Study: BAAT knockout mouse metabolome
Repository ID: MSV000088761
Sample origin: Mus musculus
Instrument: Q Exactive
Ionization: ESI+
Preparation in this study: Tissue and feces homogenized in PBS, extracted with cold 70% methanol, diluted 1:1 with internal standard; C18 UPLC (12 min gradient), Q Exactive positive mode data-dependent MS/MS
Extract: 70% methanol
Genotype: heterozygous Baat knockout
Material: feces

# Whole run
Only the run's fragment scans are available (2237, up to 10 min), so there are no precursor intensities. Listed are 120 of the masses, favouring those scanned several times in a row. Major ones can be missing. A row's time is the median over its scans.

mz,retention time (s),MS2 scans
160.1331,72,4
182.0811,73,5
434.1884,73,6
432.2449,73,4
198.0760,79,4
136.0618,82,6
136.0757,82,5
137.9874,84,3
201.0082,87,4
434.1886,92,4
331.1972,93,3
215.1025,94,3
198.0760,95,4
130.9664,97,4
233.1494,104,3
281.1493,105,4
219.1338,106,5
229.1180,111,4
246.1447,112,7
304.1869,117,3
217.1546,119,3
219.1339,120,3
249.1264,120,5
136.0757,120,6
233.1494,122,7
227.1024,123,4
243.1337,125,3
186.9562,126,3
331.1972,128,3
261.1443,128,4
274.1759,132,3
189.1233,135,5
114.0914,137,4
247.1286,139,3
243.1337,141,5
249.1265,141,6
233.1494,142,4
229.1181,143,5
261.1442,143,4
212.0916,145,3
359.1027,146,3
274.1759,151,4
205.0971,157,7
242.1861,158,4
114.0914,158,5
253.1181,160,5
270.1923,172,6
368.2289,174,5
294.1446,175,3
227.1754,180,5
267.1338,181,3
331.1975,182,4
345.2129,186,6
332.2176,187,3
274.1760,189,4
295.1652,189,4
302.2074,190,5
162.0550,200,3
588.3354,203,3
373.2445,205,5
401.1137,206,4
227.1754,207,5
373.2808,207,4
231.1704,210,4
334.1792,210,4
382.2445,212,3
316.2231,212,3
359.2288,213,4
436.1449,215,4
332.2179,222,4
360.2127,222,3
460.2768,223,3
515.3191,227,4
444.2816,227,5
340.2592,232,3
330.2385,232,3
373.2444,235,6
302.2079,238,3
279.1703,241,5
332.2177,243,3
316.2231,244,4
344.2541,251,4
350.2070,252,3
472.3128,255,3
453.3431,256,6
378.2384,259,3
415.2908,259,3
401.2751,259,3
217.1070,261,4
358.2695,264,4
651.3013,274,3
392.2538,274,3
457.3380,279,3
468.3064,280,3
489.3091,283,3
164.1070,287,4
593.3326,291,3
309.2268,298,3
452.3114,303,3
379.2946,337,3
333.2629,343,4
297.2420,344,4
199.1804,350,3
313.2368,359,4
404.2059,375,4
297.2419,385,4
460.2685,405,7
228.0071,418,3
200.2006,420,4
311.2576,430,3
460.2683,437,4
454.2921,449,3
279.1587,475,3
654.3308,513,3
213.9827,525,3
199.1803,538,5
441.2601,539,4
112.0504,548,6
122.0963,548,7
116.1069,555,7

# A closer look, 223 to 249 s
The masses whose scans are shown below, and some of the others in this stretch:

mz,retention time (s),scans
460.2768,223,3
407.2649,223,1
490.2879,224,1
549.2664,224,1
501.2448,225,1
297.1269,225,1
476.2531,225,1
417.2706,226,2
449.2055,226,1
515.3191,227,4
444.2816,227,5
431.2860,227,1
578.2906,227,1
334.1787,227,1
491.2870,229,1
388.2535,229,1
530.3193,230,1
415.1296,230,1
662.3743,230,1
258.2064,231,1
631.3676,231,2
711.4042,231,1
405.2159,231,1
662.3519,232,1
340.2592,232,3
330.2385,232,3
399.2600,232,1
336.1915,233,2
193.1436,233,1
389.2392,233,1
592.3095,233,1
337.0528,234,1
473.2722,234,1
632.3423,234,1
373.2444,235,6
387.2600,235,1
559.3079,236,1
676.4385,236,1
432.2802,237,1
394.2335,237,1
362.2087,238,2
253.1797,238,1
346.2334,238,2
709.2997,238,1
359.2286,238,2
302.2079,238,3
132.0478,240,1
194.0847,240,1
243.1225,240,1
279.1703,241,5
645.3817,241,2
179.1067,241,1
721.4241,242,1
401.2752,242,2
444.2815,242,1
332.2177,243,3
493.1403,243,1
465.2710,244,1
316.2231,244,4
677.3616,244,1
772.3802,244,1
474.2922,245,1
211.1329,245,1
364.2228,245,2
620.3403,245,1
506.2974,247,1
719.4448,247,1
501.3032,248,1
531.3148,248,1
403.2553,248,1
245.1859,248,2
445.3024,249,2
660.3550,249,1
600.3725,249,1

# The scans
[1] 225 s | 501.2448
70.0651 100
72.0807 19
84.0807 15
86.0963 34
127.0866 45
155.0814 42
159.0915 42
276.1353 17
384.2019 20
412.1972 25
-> Ion C24H33N6O6+, likely [M+H]+ of C24H32N6O6; structure open. (p = 0.99). Class: Polypeptides.
Assigned peaks: 70.0651 C4H8N+; 72.0807 C4H10N+; 84.0807 C5H10N+; 86.0963 C5H12N+; 127.0866 C6H11N2O+; 155.0814 C7H11N2O2+; 159.0915 C10H11N2+; 276.1353 C16H20O4+•; 384.2019 C20H26N5O3+ (loss of C4H7NO3); 412.1972 C21H26N5O4+ (loss of C3H7NO2)
Structure candidates for C24H32N6O6 [M+H]+, most likely first: CC(NC(=O)C(Cc1c[nH]c2ccccc12)NC(=O)C(C)NC(=O)C1CCCN1C(=O)CN)C(=O)O (in silico), p=20%; something else, p=80%

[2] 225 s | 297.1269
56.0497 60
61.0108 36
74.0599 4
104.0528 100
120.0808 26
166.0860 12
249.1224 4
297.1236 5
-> Neutral formula C14H20N2O3S ([M+H]+); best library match H-Met-Phe-OH, SMILES CSCCC(N)C(=O)NC(Cc1ccccc1)C(=O)O. No standard was run, so an isomer is possible. Belongs to Organic acids and derivatives / Carboxylic acids and derivatives.
Assigned peaks: 56.0497 C3H6N+; 61.0108 C2H5S+; 74.0599 C3H8NO+; 104.0528 C4H10NS+ (loss of C10H11NO3); 120.0808 C8H10N+ phenylalanine immonium; 166.0860 C9H12NO2+ (loss of C5H9NOS); 249.1224 C13H17N2O3+ (loss of CH4S); 297.1236 precursor

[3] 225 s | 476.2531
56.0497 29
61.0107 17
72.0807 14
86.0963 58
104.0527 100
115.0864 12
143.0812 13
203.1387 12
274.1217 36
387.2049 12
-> Ion C20H38N5O6S+, likely [M+H]+ of C20H37N5O6S; structure open. (p = 0.94).
Assigned peaks: 56.0497 C3H6N+; 61.0107 C2H5S+; 72.0807 C4H10N+; 86.0963 C5H12N+; 104.0527 C4H10NS+; 115.0864 C5H11N2O+; 143.0812 C6H11N2O2+; 203.1387 C9H19N2O3+; 274.1217 C11H20N3O3S+; 387.2049 C17H31N4O4S+ (loss of C3H7NO2)

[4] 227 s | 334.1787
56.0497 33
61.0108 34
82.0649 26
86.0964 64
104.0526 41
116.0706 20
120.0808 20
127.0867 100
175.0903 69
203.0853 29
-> Ion C14H28N3O4S+, likely [M+H]+ of C14H27N3O4S; structure open. (p = 0.97). Class: Carboxylic acids and derivatives.
Assigned peaks: 56.0497 C3H6N+; 61.0108 C2H5S+; 82.0649 C5H8N+; 86.0964 C5H12N+; 104.0526 C4H10NS+; 116.0706 C5H10NO2+; 120.0808 C8H10N+; 127.0867 C6H11N2O+; 175.0903 C7H15N2OS+ (loss of C7H13NO3); 203.0853 C8H15N2O2S+ (loss of C6H13NO2)
Structure candidates for C14H27N3O4S [M+H]+, most likely first: Ala-Met-Ile, CCC(C)C(NC(=O)C(CCSC)NC(=O)C(C)N)C(=O)O, p=25%; something else, p=75%

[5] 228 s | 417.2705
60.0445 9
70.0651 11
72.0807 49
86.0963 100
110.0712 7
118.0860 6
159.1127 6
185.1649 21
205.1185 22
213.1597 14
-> Ion C19H37N4O6+, likely [M+H]+ of C19H36N4O6; structure open. (p = 0.95). Class: Polypeptides.
Assigned peaks: 60.0445 C2H6NO+; 70.0651 C4H8N+; 72.0807 C4H10N+; 86.0963 C5H12N+; 110.0712 C5H8N3+; 118.0860 C5H12NO2+; 159.1127 C7H15N2O2+; 185.1649 C10H21N2O+; 205.1185 C8H17N2O4+; 213.1597 C11H21N2O2+

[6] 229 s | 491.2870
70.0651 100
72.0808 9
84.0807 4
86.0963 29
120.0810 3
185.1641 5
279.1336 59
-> Ion C25H39N4O6+, likely [M+H]+ of C25H38N4O6; structure open. (p = 0.99).
Assigned peaks: 70.0651 C4H8N+; 72.0808 C4H10N+; 84.0807 C5H10N+; 86.0963 C5H12N+; 185.1641 C10H21N2O+; 279.1336 C14H19N2O4+
Structure candidates for C25H38N4O6 [M+H]+, most likely first: CCC(C)C(N)C(=O)NC(C(=O)N1CCCC1C(=O)NC(Cc1ccc(O)cc1)C(=O)O)C(C)C (in silico), p=8%; CCC(C)C(NC(=O)C(N)C(C)C)C(=O)N1CCCC1C(=O)NC(Cc1ccc(O)cc1)C(=O)O (in silico), p=3%; something else, p=89%

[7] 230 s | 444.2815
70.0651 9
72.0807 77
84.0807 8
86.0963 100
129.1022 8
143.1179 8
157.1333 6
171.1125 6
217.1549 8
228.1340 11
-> Ion C20H38N5O6+, likely [M+H]+ of C20H37N5O6; structure open. (p = 0.95).
Assigned peaks: 70.0651 C4H8N+; 72.0807 C4H10N+; 84.0807 C5H10N+; 86.0963 C5H12N+; 129.1022 C6H13N2O+; 143.1179 C7H15N2O+; 157.1333 C8H17N2O+; 171.1125 C8H15N2O2+; 217.1549 C10H21N2O3+; 228.1340 C10H18N3O3+

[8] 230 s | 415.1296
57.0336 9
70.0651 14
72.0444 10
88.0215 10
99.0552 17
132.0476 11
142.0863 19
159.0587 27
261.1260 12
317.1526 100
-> Likely CCC(=O)SCCNC(=O)CCNC(=O)C(O)C(C)(C)COP(=O)(O)O (C14H27N2O8PS, [M+H]+). (p = 0.77). Class: Carboxylic acids and derivatives.
Assigned peaks: 57.0336 C3H5O+; 70.0651 C4H8N+; 72.0444 C3H6NO+; 88.0215 C3H6NS+; 99.0552 C4H7N2O+; 132.0476 C5H10NOS+; 142.0863 C7H12NO2+; 159.0587 C6H11N2OS+; 261.1260 C11H21N2O3S+ (loss of C3H7O5P); 317.1526 C14H25N2O4S+ (loss of H3PO4)
Structure candidates for C14H27N2O8PS [M+H]+, most likely first: CCC(=O)SCCNC(=O)CCNC(=O)C(O)C(C)(C)COP(=O)(O)O, p=77%; something else, p=23%

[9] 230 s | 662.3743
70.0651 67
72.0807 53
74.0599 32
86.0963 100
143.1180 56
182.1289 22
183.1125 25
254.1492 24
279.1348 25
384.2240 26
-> Tentative composition C28H52N7O11+. (p = 0.56).
Assigned peaks: 70.0651 C4H8N+; 72.0807 C4H10N+; 74.0599 C3H8NO+; 86.0963 C5H12N+; 143.1180 C7H15N2O+; 182.1289 C9H16N3O+; 183.1125 C9H15N2O2+; 254.1492 C12H20N3O3+; 279.1348 C15H15N6+; 384.2240 C17H30N5O5+

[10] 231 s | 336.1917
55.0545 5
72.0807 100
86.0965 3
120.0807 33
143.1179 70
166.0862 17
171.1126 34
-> Tentatively Ala-Val-Phe, CC(N)C(=O)NC(C(=O)NC(Cc1ccccc1)C(=O)O)C(C)C or a related isomer (C17H25N3O4, [M+H]+). (p = 0.53). Class: Polypeptides.
Assigned peaks: 55.0545 C4H7+; 72.0807 C4H10N+; 120.0807 C8H10N+; 143.1179 C7H15N2O+ (loss of C10H11NO3); 166.0862 C9H12NO2+ (loss of C8H14N2O2); 171.1126 C8H15N2O2+ (loss of C9H11NO2)
Structure candidates for C17H25N3O4 [M+H]+, most likely first: Ala-Val-Phe, CC(N)C(=O)NC(C(=O)NC(Cc1ccccc1)C(=O)O)C(C)C, p=25%; Val-Ala-Phe, CC(NC(=O)C(N)C(C)C)C(=O)NC(Cc1ccccc1)C(=O)O, p=7%; something else, p=68%

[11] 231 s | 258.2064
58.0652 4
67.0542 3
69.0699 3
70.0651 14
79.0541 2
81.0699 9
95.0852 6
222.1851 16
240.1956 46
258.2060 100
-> Ion C14H28NO3+, likely [M+H]+ of C14H27NO3; structure open. (p = 0.98). Class: Fatty Acyls.
Assigned peaks: 58.0652 C3H8N+; 67.0542 C5H7+ (loss of C9H21NO3); 69.0699 C5H9+ (loss of C9H19NO3); 70.0651 C4H8N+ (loss of C10H20O3); 79.0541 C6H7+; 81.0699 C6H9+ (loss of C8H19NO3); 95.0852 C7H11+ (loss of C7H17NO3); 222.1851 C14H24NO+ (loss of 2 H2O); 240.1956 C14H26NO2+ (loss of H2O); 258.2060 precursor
Structure candidates for C14H27NO3 [M+H]+, most likely first: CC1NC(CCCCCCCC(=O)O)CCC1O, p=46%; something else, p=54%

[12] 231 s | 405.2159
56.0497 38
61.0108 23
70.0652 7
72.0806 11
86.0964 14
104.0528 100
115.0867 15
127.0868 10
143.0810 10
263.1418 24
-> Ion C17H33N4O5S+, likely [M+H]+ of C17H32N4O5S; structure open. (p = 0.99). Class: Polypeptides.
Assigned peaks: 56.0497 C3H6N+; 61.0108 C2H5S+; 70.0652 C4H8N+; 72.0806 C4H10N+; 86.0964 C5H12N+; 104.0528 C4H10NS+; 115.0867 C5H11N2O+; 127.0868 C6H11N2O+; 143.0810 C6H11N2O2+; 263.1418 C11H23N2O3S+ (loss of C6H10N2O2)

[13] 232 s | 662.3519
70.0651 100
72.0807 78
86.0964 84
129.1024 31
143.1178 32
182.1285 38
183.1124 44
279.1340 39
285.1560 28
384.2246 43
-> Ion C31H48N7O9+, likely [M+H]+ of C31H47N7O9; structure open. (p = 0.84).
Assigned peaks: 70.0651 C4H8N+; 72.0807 C4H10N+; 86.0964 C5H12N+; 129.1024 C6H13N2O+; 143.1178 C7H15N2O+; 182.1285 C9H16N3O+; 183.1124 C9H15N2O2+; 285.1560 C12H21N4O4+; 384.2246 C17H30N5O5+
Structure candidates for C31H47N7O9 [M+H]+, most likely first: CC(C)C(NC(=O)C(N)CCC(N)=O)C(=O)NCC(=O)NC(C(=O)N1CCCC1C(=O)NC(Cc1ccc(O)cc1)C(=O)O)C(C)C (in silico), p=19%; something else, p=81%

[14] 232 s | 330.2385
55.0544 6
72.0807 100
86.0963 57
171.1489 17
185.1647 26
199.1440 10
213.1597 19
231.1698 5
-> Tentatively Val-Val-Ile, CCC(C)C(NC(=O)C(NC(=O)C(N)C(C)C)C(C)C)C(=O)O or a related isomer (C16H31N3O4, [M+H]+). (p = 0.53). Class: Polypeptides.
Assigned peaks: 55.0544 C4H7+; 72.0807 C4H10N+; 86.0963 C5H12N+; 171.1489 C9H19N2O+ (loss of C7H13NO3); 185.1647 C10H21N2O+ (loss of C6H11NO3); 199.1440 C10H19N2O2+ (loss of C6H13NO2); 213.1597 C11H21N2O2+ (loss of C5H11NO2); 231.1698 C11H23N2O3+ (loss of C5H9NO)
Structure candidates for C16H31N3O4 [M+H]+, most likely first: Val-Val-Ile, CCC(C)C(NC(=O)C(NC(=O)C(N)C(C)C)C(C)C)C(=O)O, p=21%; Val-Ile-Val, CCC(C)C(NC(=O)C(N)C(C)C)C(=O)NC(C(=O)O)C(C)C, p=13%; something else, p=66%

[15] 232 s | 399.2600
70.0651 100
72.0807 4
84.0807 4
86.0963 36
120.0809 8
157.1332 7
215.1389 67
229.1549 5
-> Ion C19H35N4O5+, likely [M+H]+ of C19H34N4O5; structure open. (p = 0.99). Class: Polypeptides.
Assigned peaks: 70.0651 C4H8N+; 72.0807 C4H10N+; 86.0963 C5H12N+; 120.0809 C8H10N+; 157.1332 C8H17N2O+; 215.1389 C10H19N2O3+ (loss of C9H16N2O2); 229.1549 C11H21N2O3+ (loss of C8H14N2O2)
Structure candidates for C19H34N4O5 [M+H]+, most likely first: CCC(C)C(NC(=O)C(C)N)C(=O)N1CCCC1C(=O)NC(C(=O)O)C(C)C (in silico), p=13%; something else, p=87%

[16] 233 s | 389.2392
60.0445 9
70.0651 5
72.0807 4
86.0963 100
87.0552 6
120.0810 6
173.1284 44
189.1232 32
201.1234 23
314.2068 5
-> Ion C17H33N4O6+, likely [M+H]+ of C17H32N4O6; structure open. (p = 0.97). Class: Polypeptides.
Assigned peaks: 60.0445 C2H6NO+; 70.0651 C4H8N+; 72.0807 C4H10N+; 86.0963 C5H12N+; 87.0552 C3H7N2O+; 120.0810 C8H10N+; 173.1284 C8H17N2O2+; 189.1232 C8H17N2O3+; 201.1234 C9H17N2O3+ (loss of C8H16N2O3); 314.2068 C15H28N3O4+ (loss of C2H5NO2)
Structure candidates for C17H32N4O6 [M+H]+, most likely first: CC(C)CC(NC(=O)C(N)CO)C(=O)NC(CC(C)C)C(=O)NCC(=O)O (in silico), p=12%; CCC(C)C(NC(=O)C(N)CO)C(=O)NC(CC(C)C)C(=O)NCC(=O)O (in silico), p=3%; something else, p=85%

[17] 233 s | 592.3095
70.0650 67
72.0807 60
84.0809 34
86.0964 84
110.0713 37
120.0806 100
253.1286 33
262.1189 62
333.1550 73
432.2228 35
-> Ion C27H42N7O8+, likely [M+H]+ of C27H41N7O8; structure open. (p = 0.89). Class: Polypeptides.
Assigned peaks: 70.0650 C4H8N+; 72.0807 C4H10N+; 84.0809 C5H10N+; 86.0964 C5H12N+; 110.0713 C5H8N3+; 120.0806 C8H10N+; 262.1189 C13H16N3O3+; 432.2228 C21H30N5O5+ (loss of C6H12N2O3)
Structure candidates for C27H41N7O8 [M+H]+, most likely first: CC(NC(=O)C(C)NC(=O)C(NC(=O)C(C)NC(=O)C(Cc1ccccc1)NC(=O)C(N)CC(N)=O)C(C)C)C(=O)O (in silico), p=17%; something else, p=83%

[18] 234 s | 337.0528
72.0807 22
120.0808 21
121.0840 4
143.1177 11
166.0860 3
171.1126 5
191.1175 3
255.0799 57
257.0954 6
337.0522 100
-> Mass differences fit SO3 to 257.0954. Fragments with one fitting formula: 120.0808 C8H10N+, 72.0807 C4H10N+. No confident formula. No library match.

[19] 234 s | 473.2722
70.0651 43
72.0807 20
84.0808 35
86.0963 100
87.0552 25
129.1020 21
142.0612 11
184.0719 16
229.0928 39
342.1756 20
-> Ion C20H37N6O7+, likely [M+H]+ of C20H36N6O7; structure open. (p = 0.83).
Assigned peaks: 70.0651 C4H8N+; 72.0807 C4H10N+; 84.0808 C5H10N+; 86.0963 C5H12N+; 87.0552 C3H7N2O+; 129.1020 C6H13N2O+; 142.0612 C5H8N3O2+; 184.0719 C7H10N3O3+; 229.0928 C8H13N4O4+; 342.1756 C14H24N5O5+ (loss of C6H13NO2)

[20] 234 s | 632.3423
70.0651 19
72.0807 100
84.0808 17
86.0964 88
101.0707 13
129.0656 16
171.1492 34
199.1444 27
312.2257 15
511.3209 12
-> Fragments with one fitting formula: 171.1492 C9H19N2O+, 129.0656 C5H9N2O2+, 101.0707 C4H9N2O+, 86.0964 C5H12N+, 84.0808 C5H10N+, 72.0807 C4H10N+, 70.0651 C4H8N+. No confident formula. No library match.

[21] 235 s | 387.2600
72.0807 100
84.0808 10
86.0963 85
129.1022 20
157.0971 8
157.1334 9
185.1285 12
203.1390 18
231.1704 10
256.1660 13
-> Ion C18H35N4O5+, likely [M+H]+ of C18H34N4O5; structure open. (p = 0.99). Class: Polypeptides.
Assigned peaks: 72.0807 C4H10N+; 84.0808 C5H10N+; 86.0963 C5H12N+; 129.1022 C6H13N2O+; 157.0971 C7H13N2O2+; 157.1334 C8H17N2O+; 185.1285 C9H17N2O2+; 203.1390 C9H19N2O3+ (loss of C9H16N2O2); 231.1704 C11H23N2O3+ (loss of C7H12N2O2); 256.1660 C12H22N3O3+ (loss of C6H13NO2)
Structure candidates for C18H34N4O5 [M+H]+, most likely first: CCC(C)C(NC(=O)C(NC(=O)C(NC(=O)CN)C(C)C)C(C)C)C(=O)O (in silico), p=8%; CC(C)CC(NC(=O)C(NC(=O)C(NC(=O)CN)C(C)C)C(C)C)C(=O)O (in silico), p=3%; something else, p=89%

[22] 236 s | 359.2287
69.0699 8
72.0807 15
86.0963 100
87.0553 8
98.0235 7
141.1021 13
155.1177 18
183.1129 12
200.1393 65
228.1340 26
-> Ion C16H31N4O5+, likely [M+H]+ of C16H30N4O5; structure open. (p = 0.99). Class: Polypeptides.
Assigned peaks: 69.0699 C5H9+; 72.0807 C4H10N+; 86.0963 C5H12N+; 87.0553 C3H7N2O+; 98.0235 C4H4NO2+; 141.1021 C7H13N2O+; 155.1177 C8H15N2O+; 183.1129 C9H15N2O2+ (loss of C7H16N2O3); 200.1393 C9H18N3O2+ (loss of C7H13NO3); 228.1340 C10H18N3O3+ (loss of C6H13NO2)
Structure candidates for C16H30N4O5 [M+H]+, most likely first: Asn-Ile-Ile, CCC(C)C(NC(=O)C(NC(=O)C(N)CC(N)=O)C(C)CC)C(=O)O, p=10%; Asn-Ile-Leu, CCC(C)C(NC(=O)C(N)CC(N)=O)C(=O)NC(CC(C)C)C(=O)O, p=4%; Asn-Leu-Ile, CCC(C)C(NC(=O)C(CC(C)C)NC(=O)C(N)CC(N)=O)C(=O)O, p=4%; something else, p=82%

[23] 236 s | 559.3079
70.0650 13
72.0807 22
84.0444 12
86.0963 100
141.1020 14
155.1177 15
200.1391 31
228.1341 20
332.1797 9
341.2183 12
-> Ion C24H43N6O9+, likely [M+H]+ of C24H42N6O9; structure open. (p = 0.91).
Assigned peaks: 70.0650 C4H8N+; 72.0807 C4H10N+; 84.0444 C4H6NO+; 86.0963 C5H12N+; 141.1020 C7H13N2O+; 155.1177 C8H15N2O+; 200.1391 C9H18N3O2+; 228.1341 C10H18N3O3+; 341.2183 C16H29N4O4+

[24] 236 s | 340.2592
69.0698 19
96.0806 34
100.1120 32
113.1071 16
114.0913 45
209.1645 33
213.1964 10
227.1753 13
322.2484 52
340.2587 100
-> Likely O=C1CCCCCNC(=O)CCCCCNC(=O)CCCCCN1 (C18H33N3O3, [M+H]+). (p = 0.73). Class: Lactams.
Assigned peaks: 69.0698 C5H9+; 96.0806 C6H10N+; 100.1120 C6H14N+; 113.1071 C6H13N2+; 114.0913 C6H12NO+; 209.1645 C12H21N2O+ (loss of C6H13NO2); 213.1964 C12H25N2O+ (loss of C6H9NO2); 227.1753 C12H23N2O2+ (loss of C6H11NO); 322.2484 C18H32N3O2+ (loss of H2O); 340.2587 precursor
Structure candidates for C18H33N3O3 [M+H]+, most likely first: O=C1CCCCCNC(=O)CCCCCNC(=O)CCCCCN1, p=73%; something else, p=27%

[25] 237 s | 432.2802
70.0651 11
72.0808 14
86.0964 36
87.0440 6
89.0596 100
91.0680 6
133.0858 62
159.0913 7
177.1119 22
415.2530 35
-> Ion formula C18H42NO10+; adduct and structure open. (p = 1.00). Class: Organooxygen compounds.
Assigned peaks: 87.0440 C4H7O2+; 89.0596 C4H9O2+; 133.0858 C6H13O3+; 177.1119 C8H17O4+; 415.2530 C18H39O10+ (loss of NH3)

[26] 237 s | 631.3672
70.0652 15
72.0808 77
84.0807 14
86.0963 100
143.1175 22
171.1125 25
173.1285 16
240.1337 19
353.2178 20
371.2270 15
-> Tentative composition C28H51N6O10+. This ion alone may not settle the call. (p = 0.58).
Assigned peaks: 70.0652 C4H8N+; 72.0808 C4H10N+; 84.0807 C5H10N+; 86.0963 C5H12N+; 143.1175 C7H15N2O+; 171.1125 C8H15N2O2+; 173.1285 C8H17N2O2+; 240.1337 C11H18N3O3+; 371.2270 C16H35O9+

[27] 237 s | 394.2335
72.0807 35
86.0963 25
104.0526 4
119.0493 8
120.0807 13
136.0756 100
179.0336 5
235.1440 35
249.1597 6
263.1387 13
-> Tentatively Tyr-Val-Leu, CC(C)CC(NC(=O)C(NC(=O)C(N)Cc1ccc(O)cc1)C(C)C)C(=O)O or a related isomer (C20H31N3O5, [M+H]+). (p = 0.52).
Assigned peaks: 72.0807 C4H10N+; 86.0963 C5H12N+; 119.0493 C8H7O+; 120.0807 C8H10N+; 136.0756 C8H10NO+; 179.0336 C9H7O4+; 235.1440 C13H19N2O2+ (loss of C7H13NO3); 249.1597 C14H21N2O2+ (loss of C6H11NO3); 263.1387 C14H19N2O3+ (loss of C6H13NO2)
Structure candidates for C20H31N3O5 [M+H]+, most likely first: Tyr-Val-Leu, CC(C)CC(NC(=O)C(NC(=O)C(N)Cc1ccc(O)cc1)C(C)C)C(=O)O, p=25%; Tyr-Val-Ile, CCC(C)C(NC(=O)C(NC(=O)C(N)Cc1ccc(O)cc1)C(C)C)C(=O)O, p=7%; something else, p=68%

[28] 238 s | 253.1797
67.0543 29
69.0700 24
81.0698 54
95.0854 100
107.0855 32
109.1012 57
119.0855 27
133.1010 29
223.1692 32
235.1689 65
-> Ion C15H25O3+, likely [M+H]+ of C15H24O3; structure open. (p = 0.86).
Assigned peaks: 67.0543 C5H7+ (loss of C10H18O3); 69.0700 C5H9+ (loss of C10H16O3); 81.0698 C6H9+ (loss of C9H16O3); 95.0854 C7H11+ (loss of C8H14O3); 107.0855 C8H11+ (loss of C7H14O3); 109.1012 C8H13+ (loss of C7H12O3); 119.0855 C9H11+ (loss of C6H14O3); 133.1010 C10H13+ (loss of C5H12O3); 223.1692 C14H23O2+ (loss of CH2O); 235.1689 C15H23O2+ (loss of H2O)

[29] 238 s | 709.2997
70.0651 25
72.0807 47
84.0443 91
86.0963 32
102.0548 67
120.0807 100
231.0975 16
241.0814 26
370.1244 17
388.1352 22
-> Fragments with one fitting formula: 120.0807 C8H10N+, 102.0548 C4H8NO2+, 86.0963 C5H12N+, 84.0443 C4H6NO+, 72.0807 C4H10N+, 70.0651 C4H8N+. No confident formula. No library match.

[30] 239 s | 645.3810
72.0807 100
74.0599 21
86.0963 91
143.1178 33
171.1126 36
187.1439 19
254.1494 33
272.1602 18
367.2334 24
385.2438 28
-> Ion C29H53N6O10+, likely [M+H]+ of C29H52N6O10; structure open. (p = 0.77).
Assigned peaks: 72.0807 C4H10N+; 74.0599 C3H8NO+; 86.0963 C5H12N+; 143.1178 C7H15N2O+; 171.1126 C8H15N2O2+; 187.1439 C9H19N2O2+; 254.1494 C12H20N3O3+; 272.1602 C12H22N3O4+

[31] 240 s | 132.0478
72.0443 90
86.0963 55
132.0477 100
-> Ion formula C5H10NOS+; adduct and structure open. May be an in-source fragment. (p = 0.92).
Assigned peaks: 72.0443 C3H6NO+ (loss of C2H4S); 132.0477 precursor

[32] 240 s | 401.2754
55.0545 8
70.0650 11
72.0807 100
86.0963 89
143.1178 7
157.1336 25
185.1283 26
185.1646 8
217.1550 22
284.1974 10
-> Ion C19H37N4O5+, likely [M+H]+ of C19H36N4O5; structure open. (p = 1.00). Class: Polypeptides.
Assigned peaks: 55.0545 C4H7+; 70.0650 C4H8N+; 72.0807 C4H10N+; 86.0963 C5H12N+; 143.1178 C7H15N2O+; 157.1336 C8H17N2O+; 185.1283 C9H17N2O2+; 185.1646 C10H21N2O+; 217.1550 C10H21N2O3+ (loss of C9H16N2O2); 284.1974 C14H26N3O3+ (loss of C5H11NO2)
Structure candidates for C19H36N4O5 [M+H]+, most likely first: CCC(C)C(NC(=O)C(C)N)C(=O)NC(C(=O)NC(C(=O)O)C(C)C)C(C)C, p=29%; CC(C)CC(NC(=O)C(C)N)C(=O)NC(C(=O)NC(C(=O)O)C(C)C)C(C)C (in silico), p=3%; something else, p=68%

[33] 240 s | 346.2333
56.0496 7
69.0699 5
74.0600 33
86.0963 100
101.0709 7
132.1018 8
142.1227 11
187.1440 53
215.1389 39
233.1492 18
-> Ion C16H32N3O5+, likely [M+H]+ of C16H31N3O5; structure open. (p = 1.00). Class: Polypeptides.
Assigned peaks: 56.0496 C3H6N+; 69.0699 C5H9+; 74.0600 C3H8NO+; 86.0963 C5H12N+; 101.0709 C4H9N2O+; 132.1018 C6H14NO2+; 142.1227 C8H16NO+; 187.1440 C9H19N2O2+ (loss of C7H13NO3); 215.1389 C10H19N2O3+ (loss of C6H13NO2); 233.1492 C10H21N2O4+ (loss of C6H11NO)
Structure candidates for C16H31N3O5 [M+H]+, most likely first: Thr-Ile-Ile, CCC(C)C(NC(=O)C(NC(=O)C(N)C(C)O)C(C)CC)C(=O)O, p=13%; Thr-Ile-Leu, CCC(C)C(NC(=O)C(N)C(C)O)C(=O)NC(CC(C)C)C(=O)O, p=7%; Thr-Leu-Ile, CCC(C)C(NC(=O)C(CC(C)C)NC(=O)C(N)C(C)O)C(=O)O, p=5%; something else, p=75%

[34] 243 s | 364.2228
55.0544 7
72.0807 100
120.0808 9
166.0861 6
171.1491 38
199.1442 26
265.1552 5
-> Likely Val-Val-Phe, CC(C)C(N)C(=O)NC(C(=O)NC(Cc1ccccc1)C(=O)O)C(C)C or a close isomer (C19H29N3O4, [M+H]+). (p = 0.76). Class: Polypeptides.
Assigned peaks: 55.0544 C4H7+; 72.0807 C4H10N+; 120.0808 C8H10N+; 166.0861 C9H12NO2+ (loss of C10H18N2O2); 171.1491 C9H19N2O+ (loss of C10H11NO3); 199.1442 C10H19N2O2+ (loss of C9H11NO2); 265.1552 C14H21N2O3+ (loss of C5H9NO)

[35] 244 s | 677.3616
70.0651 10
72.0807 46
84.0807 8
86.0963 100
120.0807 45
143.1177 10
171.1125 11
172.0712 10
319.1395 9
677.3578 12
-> Fragments with one fitting formula: 172.0712 C6H10N3O3+, 171.1125 C8H15N2O2+, 143.1177 C7H15N2O+, 120.0807 C8H10N+, 86.0963 C5H12N+, 84.0807 C5H10N+, 72.0807 C4H10N+, 70.0651 C4H8N+. Tentative formulas, best first: C31H49N8O9+, score 0.27. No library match.

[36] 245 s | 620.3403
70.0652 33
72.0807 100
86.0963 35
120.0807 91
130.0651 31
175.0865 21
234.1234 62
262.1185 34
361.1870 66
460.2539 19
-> Fragments with one fitting formula: 130.0651 C9H8N+, 120.0807 C8H10N+, 86.0963 C5H12N+, 72.0807 C4H10N+, 70.0652 C4H8N+. No confident formula. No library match.

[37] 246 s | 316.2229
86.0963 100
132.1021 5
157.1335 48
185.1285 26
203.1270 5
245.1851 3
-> Ion C15H30N3O4+, likely [M+H]+ of C15H29N3O4; structure open. (p = 0.83).
Assigned peaks: 86.0963 C5H12N+; 132.1021 C6H14NO2+ (loss of C9H16N2O2); 157.1335 C8H17N2O+ (loss of C7H13NO3); 185.1285 C9H17N2O2+ (loss of C6H13NO2); 203.1270 C10H19O4+ (loss of C5H11N3)

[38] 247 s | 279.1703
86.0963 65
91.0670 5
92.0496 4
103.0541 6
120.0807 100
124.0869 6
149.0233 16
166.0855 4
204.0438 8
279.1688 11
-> Ion C15H23N2O3+, likely [M+H]+ of C15H22N2O3; structure open. (p = 0.93). Class: Carboxylic acids and derivatives.
Assigned peaks: 86.0963 C5H12N+ (loss of C10H11NO3); 103.0541 C8H7+ (loss of C7H16N2O3); 120.0807 C8H10N+ (loss of C7H13NO3); 149.0233 C8H5O3+ (loss of C7H18N2); 166.0855 C9H12NO2+ (loss of C6H11NO); 279.1688 precursor
Structure candidates for C15H22N2O3 [M+H]+, most likely first: H-Leu-Phe-OH, CC(C)CC(N)C(=O)NC(Cc1ccccc1)C(=O)O, p=12%; H-Phe-Leu-OH, CC(C)CC(NC(=O)C(N)Cc1ccccc1)C(=O)O, p=6%; H-Ile-Phe, CCC(C)C(N)C(=O)NC(Cc1ccccc1)C(=O)O, p=5%; Phenylalanylisoleucine, CCC(C)C(NC(=O)C(N)Cc1ccccc1)C(=O)O, p=3%; something else, p=74%

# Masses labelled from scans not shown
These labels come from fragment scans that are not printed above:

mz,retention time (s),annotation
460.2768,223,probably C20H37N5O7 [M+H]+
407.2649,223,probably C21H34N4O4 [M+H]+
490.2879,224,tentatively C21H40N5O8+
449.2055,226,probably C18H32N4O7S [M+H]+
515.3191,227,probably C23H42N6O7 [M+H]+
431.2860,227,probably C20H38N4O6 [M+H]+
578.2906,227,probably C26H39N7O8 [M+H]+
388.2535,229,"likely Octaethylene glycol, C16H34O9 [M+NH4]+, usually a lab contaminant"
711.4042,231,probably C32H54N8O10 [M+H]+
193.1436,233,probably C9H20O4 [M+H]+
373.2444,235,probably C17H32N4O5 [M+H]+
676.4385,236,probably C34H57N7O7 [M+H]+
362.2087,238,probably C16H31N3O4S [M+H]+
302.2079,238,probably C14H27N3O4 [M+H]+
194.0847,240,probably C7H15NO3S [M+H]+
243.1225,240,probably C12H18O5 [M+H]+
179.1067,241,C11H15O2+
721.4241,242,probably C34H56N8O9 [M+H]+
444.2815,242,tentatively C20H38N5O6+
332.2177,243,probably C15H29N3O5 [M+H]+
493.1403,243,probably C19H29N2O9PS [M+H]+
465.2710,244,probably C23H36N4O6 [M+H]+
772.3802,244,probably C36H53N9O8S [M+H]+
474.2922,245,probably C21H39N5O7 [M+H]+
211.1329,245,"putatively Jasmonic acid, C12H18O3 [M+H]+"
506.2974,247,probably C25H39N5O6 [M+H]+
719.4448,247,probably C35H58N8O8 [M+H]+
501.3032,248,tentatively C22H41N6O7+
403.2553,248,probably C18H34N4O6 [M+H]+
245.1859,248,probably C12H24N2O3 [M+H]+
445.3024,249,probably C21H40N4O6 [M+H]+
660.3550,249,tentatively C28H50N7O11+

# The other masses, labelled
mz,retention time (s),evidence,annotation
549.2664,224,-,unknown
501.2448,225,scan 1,probably C24H32N6O6 [M+H]+
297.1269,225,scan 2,"putatively H-Met-Phe-OH, C14H20N2O3S [M+H]+"
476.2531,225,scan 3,probably C20H37N5O6S [M+H]+
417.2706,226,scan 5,probably C19H36N4O6 [M+H]+
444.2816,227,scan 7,probably C20H37N5O6 [M+H]+
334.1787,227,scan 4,probably C14H27N3O4S [M+H]+
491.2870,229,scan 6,probably C25H38N4O6 [M+H]+
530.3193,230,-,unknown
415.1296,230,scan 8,"likely CCC(=O)SCCNC(=O)CCNC(=O)C(O)C(C)(C)COP(=O)(O)O, C14H27N2O8PS [M+H]+"
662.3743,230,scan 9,tentatively C28H52N7O11+
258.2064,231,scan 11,probably C14H27NO3 [M+H]+
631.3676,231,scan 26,tentatively C28H51N6O10+
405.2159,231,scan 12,probably C17H32N4O5S [M+H]+
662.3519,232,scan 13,probably C31H47N7O9 [M+H]+
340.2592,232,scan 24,"likely O=C1CCCCCNC(=O)CCCCCNC(=O)CCCCCN1, C18H33N3O3 [M+H]+, usually a lab contaminant"
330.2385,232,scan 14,"tentatively Val-Val-Ile or an isomer, C16H31N3O4 [M+H]+"
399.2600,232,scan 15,probably C19H34N4O5 [M+H]+
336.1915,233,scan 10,"tentatively Ala-Val-Phe or an isomer, C17H25N3O4 [M+H]+"
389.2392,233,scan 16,probably C17H32N4O6 [M+H]+
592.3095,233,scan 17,probably C27H41N7O8 [M+H]+
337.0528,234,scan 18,unknown
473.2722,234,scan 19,probably C20H36N6O7 [M+H]+
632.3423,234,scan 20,unknown
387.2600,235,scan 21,probably C18H34N4O5 [M+H]+
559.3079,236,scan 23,probably C24H42N6O9 [M+H]+
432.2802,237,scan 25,C18H42NO10+
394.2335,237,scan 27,"tentatively Tyr-Val-Leu or an isomer, C20H31N3O5 [M+H]+"
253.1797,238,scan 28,probably C15H24O3 [M+H]+
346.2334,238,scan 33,probably C16H31N3O5 [M+H]+
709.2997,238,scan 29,unknown
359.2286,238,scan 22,probably C16H30N4O5 [M+H]+
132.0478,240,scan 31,probably C5H10NOS+
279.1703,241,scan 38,probably C15H22N2O3 [M+H]+
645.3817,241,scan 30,probably C29H52N6O10 [M+H]+
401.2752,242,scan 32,probably C19H36N4O5 [M+H]+
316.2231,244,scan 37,probably C15H29N3O4 [M+H]+
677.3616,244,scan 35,unknown
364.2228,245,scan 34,"likely Val-Val-Phe or an isomer, C19H29N3O4 [M+H]+"
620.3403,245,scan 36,unknown
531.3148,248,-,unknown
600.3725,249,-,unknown